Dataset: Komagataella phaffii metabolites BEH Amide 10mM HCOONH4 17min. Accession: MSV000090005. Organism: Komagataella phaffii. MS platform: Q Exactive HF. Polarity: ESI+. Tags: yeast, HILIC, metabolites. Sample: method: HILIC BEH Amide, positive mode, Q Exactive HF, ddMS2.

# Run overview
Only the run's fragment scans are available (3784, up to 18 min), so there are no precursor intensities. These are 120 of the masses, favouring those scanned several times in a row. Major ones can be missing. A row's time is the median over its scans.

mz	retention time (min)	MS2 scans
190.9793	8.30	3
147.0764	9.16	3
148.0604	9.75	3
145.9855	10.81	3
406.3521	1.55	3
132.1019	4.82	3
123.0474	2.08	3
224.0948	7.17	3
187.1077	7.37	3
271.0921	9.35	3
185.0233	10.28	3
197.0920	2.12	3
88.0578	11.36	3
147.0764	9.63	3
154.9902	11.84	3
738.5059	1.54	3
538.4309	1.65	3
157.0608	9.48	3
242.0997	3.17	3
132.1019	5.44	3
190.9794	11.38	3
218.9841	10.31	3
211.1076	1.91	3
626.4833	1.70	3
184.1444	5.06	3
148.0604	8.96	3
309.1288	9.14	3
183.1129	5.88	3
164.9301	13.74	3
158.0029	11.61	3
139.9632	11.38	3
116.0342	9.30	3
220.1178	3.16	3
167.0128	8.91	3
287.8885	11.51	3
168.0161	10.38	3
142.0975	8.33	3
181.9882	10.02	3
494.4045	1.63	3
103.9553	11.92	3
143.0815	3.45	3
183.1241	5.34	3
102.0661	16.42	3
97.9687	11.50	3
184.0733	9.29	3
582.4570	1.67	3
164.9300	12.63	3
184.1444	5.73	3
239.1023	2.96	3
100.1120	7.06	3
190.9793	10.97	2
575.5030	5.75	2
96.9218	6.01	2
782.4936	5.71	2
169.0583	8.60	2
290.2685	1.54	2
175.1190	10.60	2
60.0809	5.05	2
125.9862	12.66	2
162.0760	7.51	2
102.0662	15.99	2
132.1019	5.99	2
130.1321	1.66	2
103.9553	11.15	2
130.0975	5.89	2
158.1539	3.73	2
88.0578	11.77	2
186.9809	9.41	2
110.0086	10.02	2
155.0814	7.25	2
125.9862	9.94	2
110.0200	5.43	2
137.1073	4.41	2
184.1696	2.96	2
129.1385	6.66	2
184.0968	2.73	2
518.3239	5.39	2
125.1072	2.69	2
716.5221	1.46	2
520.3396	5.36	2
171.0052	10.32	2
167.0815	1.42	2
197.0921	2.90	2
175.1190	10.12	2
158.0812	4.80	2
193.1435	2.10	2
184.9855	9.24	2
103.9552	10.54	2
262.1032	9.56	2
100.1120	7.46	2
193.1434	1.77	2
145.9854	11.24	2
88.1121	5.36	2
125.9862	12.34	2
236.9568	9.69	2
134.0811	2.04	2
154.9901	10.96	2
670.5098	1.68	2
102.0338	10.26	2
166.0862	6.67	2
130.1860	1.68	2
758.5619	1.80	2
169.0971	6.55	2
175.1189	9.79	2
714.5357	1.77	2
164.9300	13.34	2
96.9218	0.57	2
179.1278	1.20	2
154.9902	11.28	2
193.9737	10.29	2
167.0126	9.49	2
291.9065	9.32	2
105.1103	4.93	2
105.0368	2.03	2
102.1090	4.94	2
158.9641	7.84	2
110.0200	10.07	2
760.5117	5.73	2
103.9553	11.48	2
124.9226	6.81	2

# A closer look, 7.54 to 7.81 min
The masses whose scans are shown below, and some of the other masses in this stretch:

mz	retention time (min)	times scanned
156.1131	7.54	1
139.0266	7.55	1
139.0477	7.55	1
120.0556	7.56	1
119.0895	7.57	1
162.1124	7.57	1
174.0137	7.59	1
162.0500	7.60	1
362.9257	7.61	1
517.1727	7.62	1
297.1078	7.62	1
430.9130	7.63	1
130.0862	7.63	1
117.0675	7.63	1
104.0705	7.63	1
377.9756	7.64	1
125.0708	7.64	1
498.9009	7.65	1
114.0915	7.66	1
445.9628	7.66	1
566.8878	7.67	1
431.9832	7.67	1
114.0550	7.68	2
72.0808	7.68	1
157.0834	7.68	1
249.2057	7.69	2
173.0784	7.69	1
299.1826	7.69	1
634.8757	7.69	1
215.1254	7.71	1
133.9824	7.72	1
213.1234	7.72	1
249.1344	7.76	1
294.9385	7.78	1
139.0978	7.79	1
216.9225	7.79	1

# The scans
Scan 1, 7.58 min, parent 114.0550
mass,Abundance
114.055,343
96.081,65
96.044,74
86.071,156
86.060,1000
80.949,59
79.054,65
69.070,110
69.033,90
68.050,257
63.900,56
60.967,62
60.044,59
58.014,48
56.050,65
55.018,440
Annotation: The ion is C5H8NO2+.
Annotated peaks:
55.018 = C3H3O+ loss of C2H5NO
56.050 = C3H6N+ loss of C2H2O2
60.044 = C2H6NO+ loss of C3H2O
68.050 = C4H6N+ loss of CH2O2
69.033 = C4H5O+ loss of CH3NO
86.060 = C4H8NO+ loss of CO
96.044 = C5H6NO+ loss of H2O
114.055 = C5H8NO2+ (precursor)

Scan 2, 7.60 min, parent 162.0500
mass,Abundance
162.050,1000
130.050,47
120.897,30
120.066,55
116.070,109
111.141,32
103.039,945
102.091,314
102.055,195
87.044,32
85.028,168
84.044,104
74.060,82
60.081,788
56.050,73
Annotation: Low-mass fragments fit 84.044 C4H6NO+.

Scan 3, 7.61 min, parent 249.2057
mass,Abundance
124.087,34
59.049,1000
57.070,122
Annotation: C13H29O4+; most likely C13H28O4 as [M+H]+. No structure assigned.
Annotated peaks:
57.070 = C4H9+ loss of C9H20O4
59.049 = C3H7O+ loss of C10H22O3
Structure candidates for C13H28O4 [M+H]+, most likely first:
Tri(propylene glycol) butyl ether, CCCCOCC(C)OCC(C)OCC(C)O 0.11
2-[2-(2-butoxypropoxy)propoxy]propan-1-ol, CCCCOC(C)COC(C)COC(C)CO 0.04
3-[3-(3-butoxypropoxy)propoxy]propan-1-ol, CCCCOCCCOCCCOCCCO 0.03
other 0.82

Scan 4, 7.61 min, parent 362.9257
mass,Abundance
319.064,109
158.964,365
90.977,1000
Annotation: Likely salt cluster ion.

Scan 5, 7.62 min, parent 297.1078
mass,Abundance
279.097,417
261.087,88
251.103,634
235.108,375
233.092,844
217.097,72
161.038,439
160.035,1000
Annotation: C13H17N2O6+; most likely C13H16N2O6 as [M+H]+. No structure assigned.
Annotated peaks:
217.097 = C12H13N2O2+ loss of CH4O4
233.092 = C12H13N2O3+ loss of CH2O2 + H2O
235.108 = C12H15N2O3+ loss of CH2O3
251.103 = C12H15N2O4+ loss of CH2O2
261.087 = C13H13N2O4+ loss of 2 H2O
279.097 = C13H15N2O5+ loss of H2O
Structure candidates for C13H16N2O6 [M+H]+, most likely first:
Cc1ncc(CO)c(C=NC(CCC(=O)O)C(=O)O)c1O 0.07
O=C(O)CCC(N=CC=C1C=C(C(=O)O)NCC1)C(=O)O 0.03
O=C(O)CCc1cnc(CCC(=O)O)c(CCC(=O)O)n1 (in silico) 0.03
other 0.87

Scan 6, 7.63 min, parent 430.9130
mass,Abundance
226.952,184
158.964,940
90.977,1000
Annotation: Likely salt cluster ion.

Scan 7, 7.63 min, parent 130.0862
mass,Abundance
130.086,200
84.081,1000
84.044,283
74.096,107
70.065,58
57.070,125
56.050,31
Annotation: C6H12NO2+; most likely C6H11NO2 as [M+H]+. No structure assigned. Likely class: Carboxylic acids and derivatives.
Annotated peaks:
57.070 = C4H9+ loss of C2H3NO2
70.065 = C4H8N+ loss of C2H4O2
74.096 = C4H12N+ loss of C2O2
84.044 = C4H6NO+ loss of C2H6O
84.081 = C5H10N+ loss of CH2O2
130.086 = C6H12NO2+ (precursor)
Structure candidates for C6H11NO2 [M+H]+, most likely first:
Pipecolic acid, O=C(O)C1CCCCN1 0.34
other 0.66

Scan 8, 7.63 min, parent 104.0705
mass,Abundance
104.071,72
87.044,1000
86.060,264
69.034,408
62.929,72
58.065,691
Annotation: C4H9NO2, [M+H]+: gamma-Aminobutyric acid or an isomer (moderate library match). NCCCC(=O)O Ambiguous: 3-aminoisobutanoic acid (CC(CN)C(=O)O) fits too.
Annotated peaks:
58.065 = C3H8N+ loss of CH2O2
69.034 = C4H5O+ loss of H2O + NH3
86.060 = C4H8NO+ loss of H2O
87.044 = C4H7O2+ loss of NH3
104.071 = C4H10NO2+ (precursor)

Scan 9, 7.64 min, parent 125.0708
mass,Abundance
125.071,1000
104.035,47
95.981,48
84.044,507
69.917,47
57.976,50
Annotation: The ion is C6H9N2O+.
Annotated peaks:
84.044 = C4H6NO+ loss of C2H3N
125.071 = C6H9N2O+ (precursor)

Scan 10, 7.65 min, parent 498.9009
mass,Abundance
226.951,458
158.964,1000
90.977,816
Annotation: Likely salt cluster ion.

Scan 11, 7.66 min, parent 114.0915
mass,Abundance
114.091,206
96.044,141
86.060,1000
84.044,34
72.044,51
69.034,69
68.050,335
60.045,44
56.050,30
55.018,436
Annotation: C6H12NO+; most likely C6H11NO as [M+H]+. No structure assigned. Likely class: Carboxylic acids and derivatives.
Annotated peaks:
55.018 = C3H3O+ loss of C3H9N
60.045 = C2H6NO+ loss of C4H6
68.050 = C4H6N+ loss of C2H6O
69.034 = C4H5O+ loss of C2H7N
72.044 = C3H6NO+ loss of C3H6
86.060 = C4H8NO+ loss of C2H4
114.091 = C6H12NO+ (precursor)
Structure candidates for C6H11NO [M+H]+, most likely first:
Caprolactam, OC1=NCCCCC1 0.11
hex-5-enamide, C=CCCCC(N)=O 0.04
2-cyclobutylacetamide, NC(=O)CC1CCC1 0.04
other 0.81

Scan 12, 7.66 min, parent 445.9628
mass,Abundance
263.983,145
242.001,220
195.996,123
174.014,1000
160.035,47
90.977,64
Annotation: Unassigned.

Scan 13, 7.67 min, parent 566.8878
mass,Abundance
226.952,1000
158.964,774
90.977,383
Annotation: Likely salt cluster ion.

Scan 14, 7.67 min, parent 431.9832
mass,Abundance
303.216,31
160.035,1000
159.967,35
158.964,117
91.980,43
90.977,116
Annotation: No confident match or formula.

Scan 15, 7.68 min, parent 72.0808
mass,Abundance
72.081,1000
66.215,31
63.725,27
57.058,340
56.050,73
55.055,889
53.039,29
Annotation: C4H10N+; most likely C4H9N as [M+H]+. No structure assigned.
Annotated peaks:
55.055 = C4H7+ loss of NH3
56.050 = C3H6N+ loss of CH4
72.081 = C4H10N+ (precursor)
Structure candidates, most likely first:
Pyrrolidine, C1CCNC1 as [M+H]+ 0.42
1-amino-2-methylpropan-2-ol, CC(C)(O)CN as [M+H-H2O]+ 0.05
other 0.53

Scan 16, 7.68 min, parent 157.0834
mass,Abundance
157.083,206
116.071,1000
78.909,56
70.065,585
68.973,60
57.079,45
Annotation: Low-mass fragments fit 116.071 C5H10NO2+.

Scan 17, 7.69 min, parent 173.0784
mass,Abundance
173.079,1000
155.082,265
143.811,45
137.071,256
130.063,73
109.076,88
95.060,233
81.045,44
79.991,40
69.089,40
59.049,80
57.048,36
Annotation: Low-mass fragments fit 109.076 C6H9N2+, 95.060 C5H7N2+, 81.045 C4H5N2+, 59.049 C3H7O+.

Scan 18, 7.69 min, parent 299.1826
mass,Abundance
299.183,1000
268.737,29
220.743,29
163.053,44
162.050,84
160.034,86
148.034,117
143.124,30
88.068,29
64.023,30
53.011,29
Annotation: Formula candidates: C20H27S+, score 0.26.

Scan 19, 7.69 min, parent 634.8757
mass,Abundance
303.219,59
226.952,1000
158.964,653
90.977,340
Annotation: Likely salt cluster ion.

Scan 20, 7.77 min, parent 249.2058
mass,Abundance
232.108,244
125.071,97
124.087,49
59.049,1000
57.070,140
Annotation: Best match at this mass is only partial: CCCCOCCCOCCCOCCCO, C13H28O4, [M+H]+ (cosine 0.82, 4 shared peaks). Formula candidates: C13H29O4+, score 0.60. If right, neutral C13H28O4, [M+H]+. Under C13H29O4+: assigned product ions: 59.049 C3H7O+, 57.070 C4H9+.

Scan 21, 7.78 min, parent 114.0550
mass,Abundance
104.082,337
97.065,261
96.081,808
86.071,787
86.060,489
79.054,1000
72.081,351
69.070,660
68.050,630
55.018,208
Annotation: C5H8NO2+; most likely C5H7NO2 as [M+H]+. No structure assigned.

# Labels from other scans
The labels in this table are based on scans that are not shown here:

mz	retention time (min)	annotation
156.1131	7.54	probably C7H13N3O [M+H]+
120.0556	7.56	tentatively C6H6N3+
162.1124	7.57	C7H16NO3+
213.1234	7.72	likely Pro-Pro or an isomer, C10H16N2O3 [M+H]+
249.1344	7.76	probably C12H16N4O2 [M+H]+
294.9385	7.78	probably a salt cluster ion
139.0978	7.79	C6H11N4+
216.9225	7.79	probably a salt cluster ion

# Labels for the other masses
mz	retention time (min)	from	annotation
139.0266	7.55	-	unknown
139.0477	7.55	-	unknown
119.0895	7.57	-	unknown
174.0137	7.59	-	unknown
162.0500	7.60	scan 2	unknown
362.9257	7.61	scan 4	probably a salt cluster ion
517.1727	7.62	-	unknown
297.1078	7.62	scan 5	probably C13H16N2O6 [M+H]+
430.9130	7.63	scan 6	probably a salt cluster ion
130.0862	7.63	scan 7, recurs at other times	probably C6H11NO2 [M+H]+ (perhaps background, or a peak's tail)
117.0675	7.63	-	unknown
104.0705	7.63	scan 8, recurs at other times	tentatively gamma-Aminobutyric acid or an isomer, C4H9NO2 [M+H]+ (perhaps background, or a peak's tail)
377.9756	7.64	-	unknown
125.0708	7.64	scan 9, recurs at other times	C6H9N2O+ (perhaps background, or a peak's tail)
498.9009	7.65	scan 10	probably a salt cluster ion
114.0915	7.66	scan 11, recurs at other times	probably C6H11NO [M+H]+ (perhaps background, or a peak's tail)
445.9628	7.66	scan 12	unknown
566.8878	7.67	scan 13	probably a salt cluster ion
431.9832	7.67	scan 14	unknown
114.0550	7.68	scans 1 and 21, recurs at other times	probably C5H7NO2 [M+H]+ (perhaps background, or a peak's tail)
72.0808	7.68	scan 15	probably C4H9N [M+H]+
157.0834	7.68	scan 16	unknown
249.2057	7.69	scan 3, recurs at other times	probably C13H28O4 [M+H]+ (perhaps background, or a peak's tail)
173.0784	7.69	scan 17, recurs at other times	unknown (perhaps background, or a peak's tail)
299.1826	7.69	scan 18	unknown
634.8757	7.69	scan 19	probably a salt cluster ion
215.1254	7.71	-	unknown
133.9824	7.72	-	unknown